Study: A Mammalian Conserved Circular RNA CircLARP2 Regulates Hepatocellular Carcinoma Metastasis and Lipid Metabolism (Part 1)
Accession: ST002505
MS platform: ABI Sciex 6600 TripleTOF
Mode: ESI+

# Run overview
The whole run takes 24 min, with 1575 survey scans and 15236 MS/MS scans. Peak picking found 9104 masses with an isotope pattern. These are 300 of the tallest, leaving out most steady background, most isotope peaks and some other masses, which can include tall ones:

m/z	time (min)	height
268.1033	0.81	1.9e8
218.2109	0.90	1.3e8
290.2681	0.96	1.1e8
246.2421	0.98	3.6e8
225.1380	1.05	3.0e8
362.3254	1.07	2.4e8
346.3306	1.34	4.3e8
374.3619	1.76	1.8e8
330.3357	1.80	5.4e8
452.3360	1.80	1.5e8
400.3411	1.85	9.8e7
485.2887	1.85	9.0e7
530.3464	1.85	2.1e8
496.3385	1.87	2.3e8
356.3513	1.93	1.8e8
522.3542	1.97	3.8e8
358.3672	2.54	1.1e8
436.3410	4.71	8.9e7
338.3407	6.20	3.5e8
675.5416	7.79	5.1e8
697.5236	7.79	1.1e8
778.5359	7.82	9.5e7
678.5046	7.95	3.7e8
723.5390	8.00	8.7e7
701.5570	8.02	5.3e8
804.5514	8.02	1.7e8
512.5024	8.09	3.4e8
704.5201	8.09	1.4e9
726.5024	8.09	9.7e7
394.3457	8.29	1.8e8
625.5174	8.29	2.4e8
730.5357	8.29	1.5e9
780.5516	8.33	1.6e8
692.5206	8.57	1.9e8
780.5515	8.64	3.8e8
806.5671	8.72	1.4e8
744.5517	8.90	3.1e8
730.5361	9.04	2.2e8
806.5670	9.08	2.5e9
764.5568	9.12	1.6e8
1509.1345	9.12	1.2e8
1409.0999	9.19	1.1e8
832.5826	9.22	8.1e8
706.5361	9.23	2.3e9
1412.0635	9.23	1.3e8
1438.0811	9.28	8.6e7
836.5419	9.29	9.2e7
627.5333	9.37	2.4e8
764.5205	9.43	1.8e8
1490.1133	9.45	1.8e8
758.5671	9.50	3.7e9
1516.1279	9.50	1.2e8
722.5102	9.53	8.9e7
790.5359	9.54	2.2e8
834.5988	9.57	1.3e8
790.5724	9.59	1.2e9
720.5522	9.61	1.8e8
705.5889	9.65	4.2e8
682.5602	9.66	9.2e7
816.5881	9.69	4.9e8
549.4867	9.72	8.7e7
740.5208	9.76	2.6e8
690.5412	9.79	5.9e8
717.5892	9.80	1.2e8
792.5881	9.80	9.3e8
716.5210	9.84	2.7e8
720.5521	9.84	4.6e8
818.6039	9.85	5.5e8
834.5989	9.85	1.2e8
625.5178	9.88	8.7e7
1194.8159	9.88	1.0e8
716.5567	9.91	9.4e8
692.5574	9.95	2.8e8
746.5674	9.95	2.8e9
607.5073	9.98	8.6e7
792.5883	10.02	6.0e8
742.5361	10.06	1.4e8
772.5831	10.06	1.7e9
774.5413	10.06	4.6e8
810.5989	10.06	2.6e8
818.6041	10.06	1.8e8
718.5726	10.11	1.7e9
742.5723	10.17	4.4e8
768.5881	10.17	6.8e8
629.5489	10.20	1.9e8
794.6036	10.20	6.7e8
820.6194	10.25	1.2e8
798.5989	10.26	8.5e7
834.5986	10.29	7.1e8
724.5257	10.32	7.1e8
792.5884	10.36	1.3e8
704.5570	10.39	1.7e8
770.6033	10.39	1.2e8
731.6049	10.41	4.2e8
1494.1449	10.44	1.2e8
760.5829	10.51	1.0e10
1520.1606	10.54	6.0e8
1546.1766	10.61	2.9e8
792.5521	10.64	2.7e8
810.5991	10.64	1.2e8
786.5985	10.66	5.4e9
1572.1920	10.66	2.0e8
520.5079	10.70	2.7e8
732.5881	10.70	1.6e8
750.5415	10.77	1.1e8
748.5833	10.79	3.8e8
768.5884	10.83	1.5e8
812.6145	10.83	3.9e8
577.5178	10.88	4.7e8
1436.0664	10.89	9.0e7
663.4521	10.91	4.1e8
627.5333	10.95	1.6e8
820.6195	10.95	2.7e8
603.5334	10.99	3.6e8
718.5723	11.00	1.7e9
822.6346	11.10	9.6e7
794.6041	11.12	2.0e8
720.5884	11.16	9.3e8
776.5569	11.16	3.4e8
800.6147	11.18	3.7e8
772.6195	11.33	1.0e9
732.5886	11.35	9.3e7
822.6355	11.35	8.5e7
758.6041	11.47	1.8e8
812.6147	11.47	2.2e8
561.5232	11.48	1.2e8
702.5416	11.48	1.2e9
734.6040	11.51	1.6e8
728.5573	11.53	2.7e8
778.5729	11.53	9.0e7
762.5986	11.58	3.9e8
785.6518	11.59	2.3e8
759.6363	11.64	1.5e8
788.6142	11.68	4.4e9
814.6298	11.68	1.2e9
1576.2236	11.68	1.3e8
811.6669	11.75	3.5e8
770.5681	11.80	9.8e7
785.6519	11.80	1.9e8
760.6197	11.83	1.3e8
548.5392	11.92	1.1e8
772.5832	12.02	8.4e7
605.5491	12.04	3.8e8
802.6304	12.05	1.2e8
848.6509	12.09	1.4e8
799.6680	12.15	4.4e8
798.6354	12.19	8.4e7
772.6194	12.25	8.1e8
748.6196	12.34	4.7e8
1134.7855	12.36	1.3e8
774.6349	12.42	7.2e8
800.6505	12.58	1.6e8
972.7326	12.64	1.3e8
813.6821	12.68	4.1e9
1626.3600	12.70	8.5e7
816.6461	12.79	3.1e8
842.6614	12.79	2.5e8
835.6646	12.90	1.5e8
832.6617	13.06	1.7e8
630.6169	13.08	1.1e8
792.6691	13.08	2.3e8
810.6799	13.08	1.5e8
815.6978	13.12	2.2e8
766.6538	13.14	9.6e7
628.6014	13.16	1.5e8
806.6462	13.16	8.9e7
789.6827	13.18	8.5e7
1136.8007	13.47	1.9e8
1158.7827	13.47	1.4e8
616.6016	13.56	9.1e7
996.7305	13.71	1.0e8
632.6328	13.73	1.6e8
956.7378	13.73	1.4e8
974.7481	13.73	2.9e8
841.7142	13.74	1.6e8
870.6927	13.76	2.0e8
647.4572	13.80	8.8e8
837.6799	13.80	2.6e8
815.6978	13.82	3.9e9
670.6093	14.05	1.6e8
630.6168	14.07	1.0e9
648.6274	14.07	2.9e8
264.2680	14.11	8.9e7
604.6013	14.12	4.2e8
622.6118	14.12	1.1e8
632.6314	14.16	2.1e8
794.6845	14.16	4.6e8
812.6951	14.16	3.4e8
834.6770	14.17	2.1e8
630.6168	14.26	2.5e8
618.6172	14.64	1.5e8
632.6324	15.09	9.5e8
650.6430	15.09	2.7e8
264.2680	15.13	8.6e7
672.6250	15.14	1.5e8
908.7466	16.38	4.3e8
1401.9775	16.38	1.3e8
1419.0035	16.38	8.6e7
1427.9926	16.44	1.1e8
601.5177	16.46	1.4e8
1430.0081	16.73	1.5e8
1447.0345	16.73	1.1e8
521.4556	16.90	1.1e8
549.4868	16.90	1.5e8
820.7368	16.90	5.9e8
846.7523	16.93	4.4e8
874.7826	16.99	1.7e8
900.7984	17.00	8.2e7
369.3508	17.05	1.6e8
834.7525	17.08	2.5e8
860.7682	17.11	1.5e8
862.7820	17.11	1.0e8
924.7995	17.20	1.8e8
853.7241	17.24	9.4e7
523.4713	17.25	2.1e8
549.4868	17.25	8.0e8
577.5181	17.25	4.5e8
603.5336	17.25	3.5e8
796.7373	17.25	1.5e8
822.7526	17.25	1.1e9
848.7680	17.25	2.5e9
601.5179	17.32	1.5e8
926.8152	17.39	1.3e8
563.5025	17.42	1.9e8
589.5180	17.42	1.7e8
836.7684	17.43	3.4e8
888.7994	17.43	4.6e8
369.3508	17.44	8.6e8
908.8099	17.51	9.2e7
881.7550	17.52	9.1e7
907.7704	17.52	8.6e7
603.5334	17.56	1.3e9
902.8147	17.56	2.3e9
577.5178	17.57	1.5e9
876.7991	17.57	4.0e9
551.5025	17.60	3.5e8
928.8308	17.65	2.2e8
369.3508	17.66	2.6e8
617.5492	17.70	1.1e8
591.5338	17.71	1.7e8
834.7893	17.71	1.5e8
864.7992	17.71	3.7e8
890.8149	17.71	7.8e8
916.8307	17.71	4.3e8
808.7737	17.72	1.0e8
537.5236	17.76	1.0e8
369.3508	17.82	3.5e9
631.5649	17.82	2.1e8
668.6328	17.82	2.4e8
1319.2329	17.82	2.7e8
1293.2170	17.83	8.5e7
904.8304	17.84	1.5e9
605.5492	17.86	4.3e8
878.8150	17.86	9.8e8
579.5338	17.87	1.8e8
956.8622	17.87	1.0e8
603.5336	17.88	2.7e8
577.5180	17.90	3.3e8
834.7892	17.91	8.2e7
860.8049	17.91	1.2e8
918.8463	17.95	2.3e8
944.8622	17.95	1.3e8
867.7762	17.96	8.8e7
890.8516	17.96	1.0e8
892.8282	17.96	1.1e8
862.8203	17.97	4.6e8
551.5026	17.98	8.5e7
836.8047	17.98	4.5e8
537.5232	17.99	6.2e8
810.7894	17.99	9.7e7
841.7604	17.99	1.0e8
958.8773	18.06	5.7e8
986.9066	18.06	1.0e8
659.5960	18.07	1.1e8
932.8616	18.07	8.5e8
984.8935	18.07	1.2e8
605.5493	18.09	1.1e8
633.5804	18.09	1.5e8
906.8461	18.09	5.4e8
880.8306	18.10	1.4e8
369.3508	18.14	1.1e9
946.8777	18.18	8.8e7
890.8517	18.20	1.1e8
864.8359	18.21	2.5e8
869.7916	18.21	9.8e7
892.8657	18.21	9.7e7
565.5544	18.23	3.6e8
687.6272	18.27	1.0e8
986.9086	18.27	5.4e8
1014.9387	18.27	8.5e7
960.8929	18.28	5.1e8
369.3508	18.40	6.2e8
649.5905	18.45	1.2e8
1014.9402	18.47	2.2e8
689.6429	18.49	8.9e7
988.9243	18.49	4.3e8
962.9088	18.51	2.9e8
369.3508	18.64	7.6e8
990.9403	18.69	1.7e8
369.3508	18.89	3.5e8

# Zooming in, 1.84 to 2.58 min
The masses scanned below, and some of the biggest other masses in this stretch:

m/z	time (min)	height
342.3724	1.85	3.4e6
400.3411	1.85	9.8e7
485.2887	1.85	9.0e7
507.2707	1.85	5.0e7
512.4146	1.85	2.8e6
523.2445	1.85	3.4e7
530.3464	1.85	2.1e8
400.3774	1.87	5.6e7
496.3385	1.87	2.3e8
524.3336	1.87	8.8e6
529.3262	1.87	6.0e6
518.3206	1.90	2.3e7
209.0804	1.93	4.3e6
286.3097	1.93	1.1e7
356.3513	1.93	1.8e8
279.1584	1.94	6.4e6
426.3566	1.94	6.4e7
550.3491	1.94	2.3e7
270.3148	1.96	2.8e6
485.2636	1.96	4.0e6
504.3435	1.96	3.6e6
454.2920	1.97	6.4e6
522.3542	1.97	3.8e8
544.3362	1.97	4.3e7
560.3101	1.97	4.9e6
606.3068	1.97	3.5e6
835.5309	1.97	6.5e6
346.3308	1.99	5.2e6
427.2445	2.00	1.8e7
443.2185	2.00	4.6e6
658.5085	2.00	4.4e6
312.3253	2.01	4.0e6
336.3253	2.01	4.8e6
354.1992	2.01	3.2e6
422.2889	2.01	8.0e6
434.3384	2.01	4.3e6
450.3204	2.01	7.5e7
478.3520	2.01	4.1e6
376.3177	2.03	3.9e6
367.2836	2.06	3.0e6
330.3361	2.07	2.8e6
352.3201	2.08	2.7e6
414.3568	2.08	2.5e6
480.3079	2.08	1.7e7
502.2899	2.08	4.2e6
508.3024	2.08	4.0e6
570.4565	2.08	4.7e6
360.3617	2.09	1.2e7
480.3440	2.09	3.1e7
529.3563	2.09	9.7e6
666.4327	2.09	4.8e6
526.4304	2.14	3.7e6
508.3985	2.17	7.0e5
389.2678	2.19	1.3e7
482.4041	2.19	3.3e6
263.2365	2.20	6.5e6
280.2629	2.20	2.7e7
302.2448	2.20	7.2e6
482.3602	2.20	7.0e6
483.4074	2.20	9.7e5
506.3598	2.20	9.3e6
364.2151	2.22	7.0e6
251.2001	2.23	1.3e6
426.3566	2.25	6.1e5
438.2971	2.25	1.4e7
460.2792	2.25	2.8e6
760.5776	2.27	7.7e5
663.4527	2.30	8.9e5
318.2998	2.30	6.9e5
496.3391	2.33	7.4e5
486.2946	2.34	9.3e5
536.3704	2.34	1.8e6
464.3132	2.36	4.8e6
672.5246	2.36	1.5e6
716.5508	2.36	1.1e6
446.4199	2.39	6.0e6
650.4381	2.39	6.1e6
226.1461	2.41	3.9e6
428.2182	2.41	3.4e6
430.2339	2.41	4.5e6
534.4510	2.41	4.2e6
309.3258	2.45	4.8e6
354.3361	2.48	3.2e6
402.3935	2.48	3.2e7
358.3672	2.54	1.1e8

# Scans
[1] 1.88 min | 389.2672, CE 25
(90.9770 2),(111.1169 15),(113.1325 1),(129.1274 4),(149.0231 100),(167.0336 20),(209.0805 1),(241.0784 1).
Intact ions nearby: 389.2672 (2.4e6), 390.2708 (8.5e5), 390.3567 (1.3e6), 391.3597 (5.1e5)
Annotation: Ion formula C24H37O4+; adduct and structure open. Estimated probability 0.99. Class: Benzene and substituted derivatives.
Peak assignments:
167.0336 = C8H7O4+
149.0231 = C8H5O3+
111.1169 = C8H15+
Possible structures for C24H36O4 [M+H]+ (probability):
2-O-(2-cyclohexylethyl) 1-O-octyl benzene-1,2-dicarboxylate, CCCCCCCCOC(=O)c1ccccc1C(=O)OCCC1CCCCC1 (8%)
2-O-(2-ethylcyclohexyl) 1-O-octyl benzene-1,2-dicarboxylate, CCCCCCCCOC(=O)c1ccccc1C(=O)OC1CCCCC1CC (6%)
CCCCC(CC)COC(=O)c1ccccc1C(=O)OCCC1CCCCC1 (6%)
other (80%)

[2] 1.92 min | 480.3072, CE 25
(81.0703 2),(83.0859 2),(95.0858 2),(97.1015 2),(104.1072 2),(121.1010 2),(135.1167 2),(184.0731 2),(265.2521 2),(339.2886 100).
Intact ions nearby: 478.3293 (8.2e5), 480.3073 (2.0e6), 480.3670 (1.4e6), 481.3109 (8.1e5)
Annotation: Lipid: LPE 18:1 (C23H46NO7P, [M+H]+).
Peak assignments:
339.2886 = C21H39O3+

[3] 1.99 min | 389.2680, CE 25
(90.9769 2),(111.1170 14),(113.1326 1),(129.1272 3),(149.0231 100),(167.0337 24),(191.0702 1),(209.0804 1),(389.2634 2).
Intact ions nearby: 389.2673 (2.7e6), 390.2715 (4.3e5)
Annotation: Ion formula C24H37O4+; adduct and structure open. Estimated probability 0.99. Class: Benzene and substituted derivatives.
Peak assignments:
167.0337 = C8H7O4+
149.0231 = C8H5O3+
111.1170 = C8H15+

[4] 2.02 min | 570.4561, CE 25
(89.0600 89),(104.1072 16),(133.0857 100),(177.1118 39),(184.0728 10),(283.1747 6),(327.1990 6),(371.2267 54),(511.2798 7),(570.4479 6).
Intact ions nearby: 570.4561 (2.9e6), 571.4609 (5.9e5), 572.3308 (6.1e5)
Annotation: Ion C29H64NO9+, likely [M+NH4]+ of C29H60O9; structure open. Estimated probability 0.93.
Peak assignments:
283.1747 = C12H27O7+
177.1118 = C8H17O4+
133.0857 = C6H13O3+
89.0600 = C4H9O2+
Possible structures for C29H60O9 [M+NH4]+ (probability):
CCCCCCCCCCCC(C)OCCOCCOCCOCCOCCOCCOCCOCCO (26%)
CCCCCCCCCCCCCOCCOCCOCCOCCOCCOCCOCCOCCO (14%)
CCCCCCCCCCC(CC)OCCOCCOCCOCCOCCOCCOCCOCCO (in silico) (4%)
CCCCCCC(CCCCCC)OCCOCCOCCOCCOCCOCCOCCOCCO (in silico) (3%)
other (53%)

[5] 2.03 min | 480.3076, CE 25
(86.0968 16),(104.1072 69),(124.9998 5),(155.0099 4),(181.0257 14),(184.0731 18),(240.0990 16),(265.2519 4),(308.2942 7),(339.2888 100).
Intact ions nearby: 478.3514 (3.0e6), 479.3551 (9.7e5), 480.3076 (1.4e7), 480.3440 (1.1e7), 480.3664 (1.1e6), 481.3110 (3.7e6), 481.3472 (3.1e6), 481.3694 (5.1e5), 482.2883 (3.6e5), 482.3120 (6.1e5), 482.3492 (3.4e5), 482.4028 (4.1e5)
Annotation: Ion formula C23H47NO7P+; adduct and structure open. Estimated probability 1.00. Class: Glycerophospholipids.
Peak assignments:
339.2888 = C21H39O3+
308.2942 = C20H38NO+
240.0990 = C8H19NO5P+
184.0731 = C5H15NO4P+
181.0257 = C5H10O5P+
124.9998 = C2H6O4P+
104.1072 = C5H14NO+
86.0968 = C5H12N+

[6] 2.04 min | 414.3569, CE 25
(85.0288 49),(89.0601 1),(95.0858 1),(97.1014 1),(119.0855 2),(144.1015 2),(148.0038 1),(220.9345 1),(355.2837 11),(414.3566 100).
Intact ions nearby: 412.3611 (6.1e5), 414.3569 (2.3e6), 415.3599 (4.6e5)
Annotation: Level 3: CAR 17:0 | C24H47NO4 | [M+H]+.
Peak assignments:
414.3566 = C24H48NO4+ (precursor)
355.2837 = C21H39O4+ (loss of C3H9N)
119.0855 = C9H11+
85.0288 = C4H5O2+

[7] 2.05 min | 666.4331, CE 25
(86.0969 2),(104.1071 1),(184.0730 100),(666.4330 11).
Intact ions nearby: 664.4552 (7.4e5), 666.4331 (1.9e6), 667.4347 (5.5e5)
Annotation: Ion formula C33H65NO10P+; adduct and structure open. Estimated probability 0.95. Class: Glycerophospholipids.
Peak assignments:
666.4330 = C33H65NO10P+ (precursor)
184.0730 = C5H15NO4P+

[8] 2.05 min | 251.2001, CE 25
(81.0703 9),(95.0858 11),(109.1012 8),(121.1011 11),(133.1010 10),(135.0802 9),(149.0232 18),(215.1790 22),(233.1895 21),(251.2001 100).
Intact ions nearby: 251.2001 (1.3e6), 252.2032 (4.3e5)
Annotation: Ion formula C16H27O2+; adduct and structure open. Estimated probability 1.00.
Peak assignments:
251.2001 = C16H27O2+ (precursor)
233.1895 = C16H25O+ (loss of H2O)
215.1790 = C16H23+ (loss of 2 H2O)
135.0802 = C9H11O+
133.1010 = C10H13+
121.1011 = C9H13+
109.1012 = C8H13+
95.0858 = C7H11+
81.0703 = C6H9+

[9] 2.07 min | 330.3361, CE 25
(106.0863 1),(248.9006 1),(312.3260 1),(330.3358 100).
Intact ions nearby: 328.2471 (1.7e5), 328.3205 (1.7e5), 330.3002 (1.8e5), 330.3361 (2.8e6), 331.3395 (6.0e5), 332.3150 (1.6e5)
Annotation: Ion formula C20H44NO2+; adduct and structure open. Estimated probability 0.99.
Peak assignments:
330.3358 = C20H44NO2+ (precursor)
312.3260 = C20H42NO+ (loss of H2O)
106.0863 = C4H12NO2+

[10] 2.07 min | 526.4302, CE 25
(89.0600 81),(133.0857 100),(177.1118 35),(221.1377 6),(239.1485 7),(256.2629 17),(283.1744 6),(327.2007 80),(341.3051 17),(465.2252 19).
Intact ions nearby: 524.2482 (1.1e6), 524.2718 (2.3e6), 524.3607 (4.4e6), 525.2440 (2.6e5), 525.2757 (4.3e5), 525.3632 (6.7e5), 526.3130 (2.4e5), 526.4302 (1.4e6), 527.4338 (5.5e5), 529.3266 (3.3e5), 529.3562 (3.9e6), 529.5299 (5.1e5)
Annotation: Ion C27H60NO8+, likely [M+NH4]+ of C27H56O8; structure open. Estimated probability 0.96. Class: Organooxygen compounds.
Peak assignments:
327.2007 = C14H31O8+
283.1744 = C12H27O7+
256.2629 = C16H34NO+
239.1485 = C10H23O6+
Possible structures for C27H56O8 [M+NH4]+ (probability):
CCCCCCCCCCCCCOCCOCCOCCOCCOCCOCCOCCO (19%)
CCCCCCCCCCCC(C)OCCOCCOCCOCCOCCOCCOCCO (in silico) (10%)
other (71%)

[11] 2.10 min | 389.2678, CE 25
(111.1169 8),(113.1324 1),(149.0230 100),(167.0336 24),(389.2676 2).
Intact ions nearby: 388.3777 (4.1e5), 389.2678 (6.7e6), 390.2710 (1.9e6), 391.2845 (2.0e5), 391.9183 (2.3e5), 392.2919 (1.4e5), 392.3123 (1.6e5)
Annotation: Ion formula C24H37O4+; adduct and structure open. Estimated probability 0.99. Class: Benzene and substituted derivatives.
Peak assignments:
389.2676 = C24H37O4+ (precursor)
167.0336 = C8H7O4+
149.0230 = C8H5O3+
111.1169 = C8H15+
Possible structures for C24H36O4 [M+H]+ (probability):
2-O-(2-cyclohexylethyl) 1-O-octyl benzene-1,2-dicarboxylate, CCCCCCCCOC(=O)c1ccccc1C(=O)OCCC1CCCCC1 (8%)
2-O-(2-ethylcyclohexyl) 1-O-octyl benzene-1,2-dicarboxylate, CCCCCCCCOC(=O)c1ccccc1C(=O)OC1CCCCC1CC (6%)
CCCCC(CC)COC(=O)c1ccccc1C(=O)OCCC1CCCCC1 (6%)
other (80%)

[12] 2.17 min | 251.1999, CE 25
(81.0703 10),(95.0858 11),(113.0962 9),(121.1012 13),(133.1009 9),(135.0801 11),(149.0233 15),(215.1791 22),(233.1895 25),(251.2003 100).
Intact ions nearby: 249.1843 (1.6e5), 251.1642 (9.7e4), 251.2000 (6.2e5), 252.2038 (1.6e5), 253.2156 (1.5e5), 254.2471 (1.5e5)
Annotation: Ion formula C16H27O2+; adduct and structure open. Estimated probability 1.00.
Peak assignments:
251.2003 = C16H27O2+ (precursor)
233.1895 = C16H25O+ (loss of H2O)
215.1791 = C16H23+ (loss of 2 H2O)
135.0801 = C9H11O+
133.1009 = C10H13+
121.1012 = C9H13+
113.0962 = C7H13O+
95.0858 = C7H11+
81.0703 = C6H9+

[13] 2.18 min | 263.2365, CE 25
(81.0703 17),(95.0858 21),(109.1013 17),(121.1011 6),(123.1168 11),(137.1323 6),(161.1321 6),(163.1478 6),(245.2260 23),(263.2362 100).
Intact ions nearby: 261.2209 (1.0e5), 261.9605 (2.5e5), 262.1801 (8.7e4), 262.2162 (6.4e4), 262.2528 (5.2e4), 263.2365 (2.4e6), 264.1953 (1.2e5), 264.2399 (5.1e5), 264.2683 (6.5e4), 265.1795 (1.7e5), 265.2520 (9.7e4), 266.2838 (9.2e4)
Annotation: Ion formula C18H31O+; adduct and structure open. Estimated probability 1.00. Class: Fatty Acyls.
Peak assignments:
263.2362 = C18H31O+ (precursor)
245.2260 = C18H29+ (loss of H2O)
163.1478 = C12H19+
161.1321 = C12H17+
137.1323 = C10H17+
123.1168 = C9H15+
121.1011 = C9H13+
109.1013 = C8H13+
95.0858 = C7H11+
81.0703 = C6H9+

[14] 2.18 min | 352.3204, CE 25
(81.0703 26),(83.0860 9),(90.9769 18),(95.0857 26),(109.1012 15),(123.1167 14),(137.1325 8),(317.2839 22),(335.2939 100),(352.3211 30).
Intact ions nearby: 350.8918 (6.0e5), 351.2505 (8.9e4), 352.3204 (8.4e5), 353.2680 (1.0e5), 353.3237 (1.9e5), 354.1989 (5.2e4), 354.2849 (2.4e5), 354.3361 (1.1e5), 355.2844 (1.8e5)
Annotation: Ion formula C22H42NO2+; adduct and structure open. Estimated probability 0.99.
Peak assignments:
352.3211 = C22H42NO2+ (precursor)
335.2939 = C22H39O2+ (loss of NH3)
317.2839 = C22H37O+ (loss of H2O + NH3)
137.1325 = C10H17+
123.1167 = C9H15+
109.1012 = C8H13+
95.0857 = C7H11+
83.0860 = C6H11+
81.0703 = C6H9+

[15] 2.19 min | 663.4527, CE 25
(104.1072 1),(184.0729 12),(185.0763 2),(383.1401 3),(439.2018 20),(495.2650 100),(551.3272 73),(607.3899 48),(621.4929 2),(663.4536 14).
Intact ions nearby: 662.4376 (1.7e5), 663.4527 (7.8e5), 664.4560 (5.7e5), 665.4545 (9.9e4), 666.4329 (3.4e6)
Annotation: Neutral formula C42H63O4P ([M+H]+); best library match Tris(2,4-di-tert-butylphenyl)phosphate, SMILES CC(C)(C)c1ccc(OP(=O)(Oc2ccc(C(C)(C)C)cc2C(C)(C)C)Oc2ccc(C(C)(C)C)cc2C(C)(C)C)c(C(C)(C)C)c1. Compound class: Organic acids and derivatives / Organic phosphoric acids and derivatives.
Peak assignments:
663.4536 = C42H64O4P+ (precursor)
607.3899 = C38H56O4P+ (loss of C4H8)
551.3272 = C34H48O4P+
495.2650 = C30H40O4P+
383.1401 = C22H24O4P+

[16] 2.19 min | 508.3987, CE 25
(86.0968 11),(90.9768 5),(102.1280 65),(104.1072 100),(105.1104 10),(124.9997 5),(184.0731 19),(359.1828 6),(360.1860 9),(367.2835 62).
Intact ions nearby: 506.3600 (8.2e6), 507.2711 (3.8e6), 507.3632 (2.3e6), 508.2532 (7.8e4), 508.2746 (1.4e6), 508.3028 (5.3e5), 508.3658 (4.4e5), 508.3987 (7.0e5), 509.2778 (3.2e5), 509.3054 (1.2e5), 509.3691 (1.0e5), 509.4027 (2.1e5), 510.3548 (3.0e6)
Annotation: Best ion formula, uncertain: C30H54NO5+. The call may need more than this one scan. Estimated probability 0.60. The spectrum may be mixed.
Peak assignments:
367.2835 = C22H39O4+

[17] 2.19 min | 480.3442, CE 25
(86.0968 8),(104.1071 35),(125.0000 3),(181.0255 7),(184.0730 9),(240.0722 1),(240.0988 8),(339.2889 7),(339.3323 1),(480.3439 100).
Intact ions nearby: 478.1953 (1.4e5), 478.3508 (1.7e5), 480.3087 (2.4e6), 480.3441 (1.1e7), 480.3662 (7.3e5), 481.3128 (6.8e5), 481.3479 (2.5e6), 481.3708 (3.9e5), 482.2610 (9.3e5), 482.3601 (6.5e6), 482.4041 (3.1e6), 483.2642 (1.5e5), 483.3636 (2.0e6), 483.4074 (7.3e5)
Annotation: Ion C24H51NO6P+, likely [M+H]+ of C24H50NO6P; structure open. Estimated probability 0.96. Class: Glycerophospholipids.
Peak assignments:
480.3439 = C24H51NO6P+ (precursor)
339.2889 = C21H39O3+
240.0988 = C8H19NO5P+
184.0730 = C5H15NO4P+
181.0255 = C5H10O5P+
125.0000 = C2H6O4P+
104.1071 = C5H14NO+
86.0968 = C5H12N+

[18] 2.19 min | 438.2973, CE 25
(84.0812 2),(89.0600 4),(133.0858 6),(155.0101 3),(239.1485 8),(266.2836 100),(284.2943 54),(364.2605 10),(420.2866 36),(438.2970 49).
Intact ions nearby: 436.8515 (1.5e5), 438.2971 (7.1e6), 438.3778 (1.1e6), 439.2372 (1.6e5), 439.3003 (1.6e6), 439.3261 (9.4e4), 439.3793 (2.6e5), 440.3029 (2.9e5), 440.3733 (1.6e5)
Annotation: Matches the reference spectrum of LPE O-16:1: C21H44NO6P, ion [M+H]+. The chain is known only by its carbons and double bonds.
Peak assignments:
438.2970 = C21H45NO6P+ (precursor)
420.2866 = C21H43NO5P+ (loss of H2O)
364.2605 = C18H39NO4P+ (loss of C3H6O2)
284.2943 = C18H38NO+
266.2836 = C18H36N+
155.0101 = C3H8O5P+
84.0812 = C5H10N+

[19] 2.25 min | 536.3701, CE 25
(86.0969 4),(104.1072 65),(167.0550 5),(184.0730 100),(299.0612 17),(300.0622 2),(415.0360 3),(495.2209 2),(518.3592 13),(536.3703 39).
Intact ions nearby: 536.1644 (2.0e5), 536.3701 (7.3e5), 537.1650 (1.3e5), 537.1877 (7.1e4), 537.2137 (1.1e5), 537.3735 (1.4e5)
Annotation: Level 3: LPC 19:1 | C27H54NO7P | [M+H]+.
Peak assignments:
536.3703 = C27H55NO7P+ (precursor)
184.0730 = C5H15NO4P+
104.1072 = C5H14NO+
86.0969 = C5H12N+

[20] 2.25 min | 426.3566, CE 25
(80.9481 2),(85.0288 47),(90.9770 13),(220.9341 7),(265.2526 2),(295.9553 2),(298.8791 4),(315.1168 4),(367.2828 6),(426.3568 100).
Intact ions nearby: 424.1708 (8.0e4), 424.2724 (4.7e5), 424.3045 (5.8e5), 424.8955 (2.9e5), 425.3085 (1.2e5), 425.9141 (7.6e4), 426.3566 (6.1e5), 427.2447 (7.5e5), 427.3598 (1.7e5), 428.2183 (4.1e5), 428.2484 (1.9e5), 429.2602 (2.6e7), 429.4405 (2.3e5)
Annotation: Level 3: CAR 18:1 | C25H47NO4 | [M+H]+. The chain is known only by its carbons and double bonds.
Peak assignments:
426.3568 = C25H48NO4+ (precursor)
265.2526 = C18H33O+
85.0288 = C4H5O2+

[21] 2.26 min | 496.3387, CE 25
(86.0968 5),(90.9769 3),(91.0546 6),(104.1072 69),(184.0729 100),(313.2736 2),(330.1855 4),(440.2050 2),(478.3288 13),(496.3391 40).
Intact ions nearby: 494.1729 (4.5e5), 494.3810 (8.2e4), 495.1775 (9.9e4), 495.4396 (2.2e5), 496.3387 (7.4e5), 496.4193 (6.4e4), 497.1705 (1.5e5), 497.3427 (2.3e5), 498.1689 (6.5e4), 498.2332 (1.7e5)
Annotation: lysophosphatidylcholine; LPC 16:0; C24H50NO7P; [M+H]+. The spectrum gives chain length, not branching or attachment site.
Peak assignments:
496.3391 = C24H51NO7P+ (precursor)
478.3288 = C24H49NO6P+ (loss of H2O)
184.0729 = C5H15NO4P+
104.1072 = C5H14NO+
91.0546 = C7H7+
86.0968 = C5H12N+

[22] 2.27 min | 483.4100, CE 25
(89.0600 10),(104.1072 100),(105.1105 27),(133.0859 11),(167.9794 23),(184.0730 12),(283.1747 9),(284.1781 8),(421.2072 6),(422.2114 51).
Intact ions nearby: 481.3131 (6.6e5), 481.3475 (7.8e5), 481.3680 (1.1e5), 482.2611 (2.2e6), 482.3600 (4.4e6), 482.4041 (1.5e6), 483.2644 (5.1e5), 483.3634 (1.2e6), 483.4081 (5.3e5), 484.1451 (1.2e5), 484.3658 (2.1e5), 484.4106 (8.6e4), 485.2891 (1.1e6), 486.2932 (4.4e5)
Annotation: Small ions: 133.0859 C6H13O3+, 104.1072 C5H14NO+, 89.0600 C4H9O2+. The spectrum may be mixed.

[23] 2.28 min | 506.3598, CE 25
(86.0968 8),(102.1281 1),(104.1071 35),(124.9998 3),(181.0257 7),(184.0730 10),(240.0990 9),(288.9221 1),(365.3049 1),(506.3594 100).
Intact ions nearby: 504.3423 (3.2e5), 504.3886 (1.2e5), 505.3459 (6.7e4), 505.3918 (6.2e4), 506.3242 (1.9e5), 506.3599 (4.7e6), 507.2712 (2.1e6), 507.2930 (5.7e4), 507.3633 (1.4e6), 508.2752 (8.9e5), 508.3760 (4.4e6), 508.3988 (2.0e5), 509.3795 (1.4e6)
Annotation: Lipid LPC O-18:2 (C26H52NO6P, [M+H]+); chains and positions are not fixed. Estimated probability 0.93.
Peak assignments:
506.3594 = C26H53NO6P+ (precursor)
240.0990 = C8H19NO5P+
184.0730 = C5H15NO4P+
181.0257 = C5H10O5P+
124.9998 = C2H6O4P+
104.1071 = C5H14NO+
86.0968 = C5H12N+

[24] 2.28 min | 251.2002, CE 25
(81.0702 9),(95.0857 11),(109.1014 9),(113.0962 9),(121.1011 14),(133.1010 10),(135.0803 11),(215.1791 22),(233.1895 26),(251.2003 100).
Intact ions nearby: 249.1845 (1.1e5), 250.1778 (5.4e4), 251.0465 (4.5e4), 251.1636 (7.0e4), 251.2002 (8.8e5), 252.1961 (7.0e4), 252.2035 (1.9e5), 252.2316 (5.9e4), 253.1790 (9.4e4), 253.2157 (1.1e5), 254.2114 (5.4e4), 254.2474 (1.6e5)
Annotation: Ion formula C16H27O2+; adduct and structure open. Estimated probability 1.00.
Peak assignments:
251.2003 = C16H27O2+ (precursor)
233.1895 = C16H25O+ (loss of H2O)
215.1791 = C16H23+ (loss of 2 H2O)
135.0803 = C9H11O+
133.1010 = C10H13+
121.1011 = C9H13+
113.0962 = C7H13O+
109.1014 = C8H13+
95.0857 = C7H11+
81.0702 = C6H9+

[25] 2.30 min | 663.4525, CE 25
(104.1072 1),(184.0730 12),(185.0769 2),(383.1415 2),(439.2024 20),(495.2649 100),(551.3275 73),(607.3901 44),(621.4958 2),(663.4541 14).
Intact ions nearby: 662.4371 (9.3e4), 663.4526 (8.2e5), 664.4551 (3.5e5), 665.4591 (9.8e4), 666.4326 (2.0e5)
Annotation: [M+H]+, C42H63O4P, CC(C)(C)c1ccc(OP(=O)(Oc2ccc(C(C)(C)C)cc2C(C)(C)C)Oc2ccc(C(C)(C)C)cc2C(C)(C)C)c(C(C)(C)C)c1, Tris(2,4-di-tert-butylphenyl)phosphate [level 2] Isomers are not excluded.
Peak assignments:
663.4541 = C42H64O4P+ (precursor)
607.3901 = C38H56O4P+ (loss of C4H8)
551.3275 = C34H48O4P+
495.2649 = C30H40O4P+
439.2024 = C26H32O4P+
383.1415 = C22H24O4P+

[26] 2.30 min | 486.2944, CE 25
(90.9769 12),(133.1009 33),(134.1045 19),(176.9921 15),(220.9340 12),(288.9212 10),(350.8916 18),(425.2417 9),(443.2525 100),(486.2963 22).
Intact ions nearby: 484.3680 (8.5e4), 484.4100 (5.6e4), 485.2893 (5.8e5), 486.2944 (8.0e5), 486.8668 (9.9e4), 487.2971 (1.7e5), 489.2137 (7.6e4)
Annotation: Tentatively the lipid LPE O-18:2 (C23H46NO6P, [M+Na]+). Estimated probability 0.57.
Peak assignments:
486.2963 = C23H46NNaO6P+ (precursor)
443.2525 = C21H41NaO6P+ (loss of C2H5N)
176.9921 = C3H7NaO5P+
133.1009 = C10H13+

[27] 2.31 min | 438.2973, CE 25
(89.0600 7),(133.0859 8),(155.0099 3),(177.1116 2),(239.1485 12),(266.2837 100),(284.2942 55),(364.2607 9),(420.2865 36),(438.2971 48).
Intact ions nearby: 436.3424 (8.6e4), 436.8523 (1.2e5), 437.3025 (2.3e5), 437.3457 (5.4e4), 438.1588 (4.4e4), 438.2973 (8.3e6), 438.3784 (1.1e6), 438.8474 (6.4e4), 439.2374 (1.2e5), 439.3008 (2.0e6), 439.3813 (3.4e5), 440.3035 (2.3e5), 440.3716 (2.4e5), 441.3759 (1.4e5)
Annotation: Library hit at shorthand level: LPE O-16:1 | C21H44NO6P | [M+H]+. Double-bond position and branching are not determined. Class: ether lysophosphatidylethanolamine.
Peak assignments:
438.2971 = C21H45NO6P+ (precursor)
420.2865 = C21H43NO5P+ (loss of H2O)
364.2607 = C18H39NO4P+ (loss of C3H6O2)
284.2942 = C18H38NO+
266.2837 = C18H36N+
155.0099 = C3H8O5P+

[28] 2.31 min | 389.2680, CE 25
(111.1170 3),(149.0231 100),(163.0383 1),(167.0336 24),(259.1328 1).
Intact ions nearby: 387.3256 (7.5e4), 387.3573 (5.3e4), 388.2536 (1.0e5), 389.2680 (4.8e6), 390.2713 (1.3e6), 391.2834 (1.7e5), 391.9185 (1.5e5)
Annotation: Ion formula C24H37O4+; adduct and structure open. Estimated probability 0.99. Class: Benzene and substituted derivatives.
Peak assignments:
167.0336 = C8H7O4+
149.0231 = C8H5O3+

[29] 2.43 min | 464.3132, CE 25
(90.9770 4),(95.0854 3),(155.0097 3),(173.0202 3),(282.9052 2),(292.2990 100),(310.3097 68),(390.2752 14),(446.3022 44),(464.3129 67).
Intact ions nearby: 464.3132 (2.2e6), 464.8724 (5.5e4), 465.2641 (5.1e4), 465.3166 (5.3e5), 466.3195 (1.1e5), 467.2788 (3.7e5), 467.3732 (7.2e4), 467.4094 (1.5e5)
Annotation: Appears at about the same time as scan 26, and the two masses fit one molecule, C23H46NO6P, as [M+Na]+ there and [M+H]+ here. That would make the ion C23H47NO6P+.

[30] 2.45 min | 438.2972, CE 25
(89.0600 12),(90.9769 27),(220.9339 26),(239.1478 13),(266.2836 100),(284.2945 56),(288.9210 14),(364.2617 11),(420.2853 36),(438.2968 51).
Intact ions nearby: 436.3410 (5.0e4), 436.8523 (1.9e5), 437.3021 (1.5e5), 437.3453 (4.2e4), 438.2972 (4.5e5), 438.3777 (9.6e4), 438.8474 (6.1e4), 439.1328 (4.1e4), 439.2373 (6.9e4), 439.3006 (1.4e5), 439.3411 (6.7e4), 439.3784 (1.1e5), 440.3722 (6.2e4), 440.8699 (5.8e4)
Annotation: Likely the lipid LPE O-16:1 (C21H44NO6P, [M+H]+). Estimated probability 0.88.
Peak assignments:
438.2968 = C21H45NO6P+ (precursor)
364.2617 = C18H39NO4P+ (loss of C3H6O2)
284.2945 = C18H38NO+
266.2836 = C18H36N+

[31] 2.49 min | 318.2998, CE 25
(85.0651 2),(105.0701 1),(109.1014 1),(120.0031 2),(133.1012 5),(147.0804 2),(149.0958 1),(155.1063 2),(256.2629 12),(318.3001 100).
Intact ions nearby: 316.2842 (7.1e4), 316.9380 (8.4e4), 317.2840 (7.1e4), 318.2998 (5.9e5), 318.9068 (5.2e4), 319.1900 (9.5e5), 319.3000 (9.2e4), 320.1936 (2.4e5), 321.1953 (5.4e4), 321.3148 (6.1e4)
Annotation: Ion C18H40NO3+, likely [M+H]+ of C18H39NO3; structure open. Estimated probability 0.79.
Peak assignments:
318.3001 = C18H40NO3+ (precursor)
256.2629 = C16H34NO+ (loss of C2H6O2)
155.1063 = C9H15O2+
133.1012 = C10H13+
109.1014 = C8H13+
105.0701 = C8H9+
85.0651 = C5H9O+

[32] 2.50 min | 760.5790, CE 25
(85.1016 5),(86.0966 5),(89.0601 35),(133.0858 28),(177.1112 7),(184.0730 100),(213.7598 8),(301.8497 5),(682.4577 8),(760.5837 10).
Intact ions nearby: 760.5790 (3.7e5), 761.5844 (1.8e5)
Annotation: Small ions: 133.0858 C6H13O3+, 89.0601 C4H9O2+, 86.0966 C5H12N+, 85.1016 C6H13+.

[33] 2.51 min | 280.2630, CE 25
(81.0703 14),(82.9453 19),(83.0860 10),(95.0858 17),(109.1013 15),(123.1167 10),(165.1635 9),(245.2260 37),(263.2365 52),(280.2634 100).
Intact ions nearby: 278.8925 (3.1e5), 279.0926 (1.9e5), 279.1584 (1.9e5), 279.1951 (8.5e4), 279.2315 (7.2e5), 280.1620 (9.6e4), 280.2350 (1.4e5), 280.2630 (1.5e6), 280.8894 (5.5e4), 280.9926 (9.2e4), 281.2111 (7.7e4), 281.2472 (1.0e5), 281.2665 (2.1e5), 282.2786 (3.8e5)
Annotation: Likely the lipid FA 18:2 amide (C18H33NO, [M+H]+). Estimated probability 0.83.
Peak assignments:
280.2634 = C18H34NO+ (precursor)
263.2365 = C18H31O+ (loss of NH3)
245.2260 = C18H29+ (loss of H2O + NH3)
165.1635 = C12H21+
123.1167 = C9H15+
109.1013 = C8H13+
95.0858 = C7H11+
83.0860 = C6H11+
81.0703 = C6H9+

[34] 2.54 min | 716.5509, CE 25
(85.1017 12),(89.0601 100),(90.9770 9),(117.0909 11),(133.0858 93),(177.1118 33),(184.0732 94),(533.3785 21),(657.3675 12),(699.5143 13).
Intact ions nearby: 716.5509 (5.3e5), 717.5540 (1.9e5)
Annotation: Small ions: 133.0858 C6H13O3+, 117.0909 C6H13O2+, 89.0601 C4H9O2+, 85.1017 C6H13+.

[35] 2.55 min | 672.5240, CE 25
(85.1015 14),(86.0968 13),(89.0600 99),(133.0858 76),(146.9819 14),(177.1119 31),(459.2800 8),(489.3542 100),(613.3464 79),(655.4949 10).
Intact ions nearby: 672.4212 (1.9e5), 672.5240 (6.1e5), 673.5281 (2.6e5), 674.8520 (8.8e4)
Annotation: Ion C34H74NO11+, likely [M+NH4]+ of C34H70O11; structure open. Estimated probability 0.85. Class: Organooxygen compounds.
Peak assignments:
459.2800 = C20H43O11+
177.1119 = C8H17O4+
133.0858 = C6H13O3+
89.0600 = C4H9O2+
85.1015 = C6H13+
Possible structures for C34H70O11 [M+NH4]+ (probability):
CCCCCCCCCCCCCCOCCOCCOCCOCCOCCOCCOCCOCCOCCOCCO (44%)
other (56%)

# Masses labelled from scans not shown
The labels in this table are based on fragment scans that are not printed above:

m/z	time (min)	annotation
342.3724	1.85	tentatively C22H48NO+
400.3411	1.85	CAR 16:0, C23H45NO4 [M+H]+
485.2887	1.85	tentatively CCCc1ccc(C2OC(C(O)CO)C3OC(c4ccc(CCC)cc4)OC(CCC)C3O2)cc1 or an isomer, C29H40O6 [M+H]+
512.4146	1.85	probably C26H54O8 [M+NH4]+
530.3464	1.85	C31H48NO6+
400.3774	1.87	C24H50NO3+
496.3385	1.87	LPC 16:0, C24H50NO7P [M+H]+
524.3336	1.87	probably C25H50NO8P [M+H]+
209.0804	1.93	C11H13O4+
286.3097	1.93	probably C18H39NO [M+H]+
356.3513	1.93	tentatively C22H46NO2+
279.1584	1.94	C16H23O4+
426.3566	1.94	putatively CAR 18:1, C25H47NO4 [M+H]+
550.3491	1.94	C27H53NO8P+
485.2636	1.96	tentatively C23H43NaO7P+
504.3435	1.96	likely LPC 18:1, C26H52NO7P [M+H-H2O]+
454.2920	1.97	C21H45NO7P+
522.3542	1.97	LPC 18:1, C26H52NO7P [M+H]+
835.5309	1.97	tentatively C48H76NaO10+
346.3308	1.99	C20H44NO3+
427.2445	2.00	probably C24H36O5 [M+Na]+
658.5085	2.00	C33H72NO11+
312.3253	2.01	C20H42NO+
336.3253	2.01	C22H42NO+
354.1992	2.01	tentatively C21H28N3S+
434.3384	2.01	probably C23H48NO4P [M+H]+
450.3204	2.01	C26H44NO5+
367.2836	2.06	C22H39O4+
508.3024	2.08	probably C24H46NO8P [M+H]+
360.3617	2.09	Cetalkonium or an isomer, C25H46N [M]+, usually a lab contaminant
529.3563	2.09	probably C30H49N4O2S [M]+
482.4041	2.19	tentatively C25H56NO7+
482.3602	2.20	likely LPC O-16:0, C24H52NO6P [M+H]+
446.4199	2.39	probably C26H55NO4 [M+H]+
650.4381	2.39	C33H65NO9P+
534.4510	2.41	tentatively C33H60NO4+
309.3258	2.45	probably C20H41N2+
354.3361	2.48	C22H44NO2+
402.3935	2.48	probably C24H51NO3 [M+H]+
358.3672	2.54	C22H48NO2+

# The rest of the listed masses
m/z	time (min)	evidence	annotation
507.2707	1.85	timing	probably [M+Na]+ of the molecule that gives 485.2887 (C29H40O6)
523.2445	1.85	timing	probably [M+K]+ of the molecule that gives 485.2887 (C29H40O6)
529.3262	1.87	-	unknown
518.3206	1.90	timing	probably [M+Na]+ of the molecule that gives 496.3385 (LPC 16:0)
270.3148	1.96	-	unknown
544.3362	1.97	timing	probably [M+Na]+ of the molecule that gives 522.3542 (LPC 18:1)
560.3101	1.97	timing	probably [M+K]+ of the molecule that gives 522.3542 (LPC 18:1)
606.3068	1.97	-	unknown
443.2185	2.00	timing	probably [M+K]+ of the molecule that gives 427.2445 (C24H36O5)
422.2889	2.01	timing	probably [M+NH4]+ of the molecule that gives 427.2445 (C24H36O5)
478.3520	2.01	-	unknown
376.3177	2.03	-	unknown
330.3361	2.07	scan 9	C20H44NO2+
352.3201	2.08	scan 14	C22H42NO2+
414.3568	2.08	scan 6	CAR 17:0, C24H47NO4 [M+H]+
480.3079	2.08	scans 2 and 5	LPE 18:1, C23H46NO7P [M+H]+
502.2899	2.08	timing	probably [M+Na]+ of the molecule that gives 480.3079 (LPE 18:1)
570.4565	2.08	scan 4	probably C29H60O9 [M+NH4]+
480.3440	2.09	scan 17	probably C24H50NO6P [M+H]+
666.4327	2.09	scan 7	C33H65NO10P+
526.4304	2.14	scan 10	probably C27H56O8 [M+NH4]+
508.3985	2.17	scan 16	tentatively C30H54NO5+ (the spectrum may be mixed)
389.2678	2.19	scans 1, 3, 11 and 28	C24H37O4+
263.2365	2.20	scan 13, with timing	probably [M+H-NH3]+ of the molecule that gives 280.2629 (likely FA 18:2 amide)
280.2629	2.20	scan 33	likely FA 18:2 amide, C18H33NO [M+H]+
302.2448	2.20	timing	probably [M+Na]+ of the molecule that gives 280.2629 (likely FA 18:2 amide)
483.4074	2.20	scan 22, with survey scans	probably an isotope peak of 482.4041
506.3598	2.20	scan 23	LPC O-18:2, C26H52NO6P [M+H]+
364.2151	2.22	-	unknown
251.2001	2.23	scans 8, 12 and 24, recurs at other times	C16H27O2+ (perhaps background, or a peak's tail)
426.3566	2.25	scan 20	CAR 18:1, C25H47NO4 [M+H]+
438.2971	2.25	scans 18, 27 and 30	putatively LPE O-16:1, C21H44NO6P [M+H]+
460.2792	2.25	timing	probably [M+Na]+ of the molecule that gives 438.2971 (putatively LPE O-16:1)
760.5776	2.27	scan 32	unknown
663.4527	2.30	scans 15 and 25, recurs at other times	putatively Tris(2,4-di-tert-butylphenyl)phosphate, C42H63O4P [M+H]+, usually a lab contaminant (perhaps background, or a peak's tail)
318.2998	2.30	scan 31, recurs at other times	probably C18H39NO3 [M+H]+ (perhaps background, or a peak's tail)
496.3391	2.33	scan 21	LPC 16:0, C24H50NO7P [M+H]+
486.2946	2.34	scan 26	tentatively LPE O-18:2, C23H46NO6P [M+Na]+
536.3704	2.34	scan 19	LPC 19:1, C27H54NO7P [M+H]+
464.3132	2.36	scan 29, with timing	probably [M+H]+ of the molecule that gives 486.2946 (tentatively LPE O-18:2)
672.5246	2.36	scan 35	probably C34H70O11 [M+NH4]+
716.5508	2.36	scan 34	unknown
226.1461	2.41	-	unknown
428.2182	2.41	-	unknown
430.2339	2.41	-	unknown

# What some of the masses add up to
- At 1.85 min, 3 masses probably come from one molecule, tentatively CCCc1ccc(C2OC(C(O)CO)C3OC(c4ccc(CCC)cc4)OC(CCC)C3O2)cc1 or an isomer (C29H40O6): 485.2887 [M+H]+, 507.2707 [M+Na]+ and 523.2445 [M+K]+.
- At 1.87 min, 2 masses probably come from one molecule, LPC 16:0 (C24H50NO7P): 496.3385 [M+H]+ and 518.3206 [M+Na]+.
- At 1.97 min, 3 masses probably come from one molecule, LPC 18:1 (C26H52NO7P): 522.3542 [M+H]+, 544.3362 [M+Na]+ and 560.3101 [M+K]+.
- At 2.00 min, 3 masses probably come from one molecule, C24H36O5: 427.2445 [M+Na]+, 422.2889 [M+NH4]+ and 443.2185 [M+K]+.
- At 2.08 min, 2 masses probably come from one molecule, LPE 18:1 (C23H46NO7P): 480.3079 [M+H]+ and 502.2899 [M+Na]+.
- At 2.20 min, 3 masses probably come from one molecule, likely FA 18:2 amide (C18H33NO): 280.2629 [M+H]+, 302.2448 [M+Na]+ and 263.2365 [M+H-NH3]+.
- At 2.25 min, 2 masses probably come from one molecule, putatively LPE O-16:1 (C21H44NO6P): 438.2971 [M+H]+ and 460.2792 [M+Na]+.
- At 2.34 min, 2 masses probably come from one molecule, tentatively LPE O-18:2 (C23H46NO6P): 486.2946 [M+Na]+ and 464.3132 [M+H]+.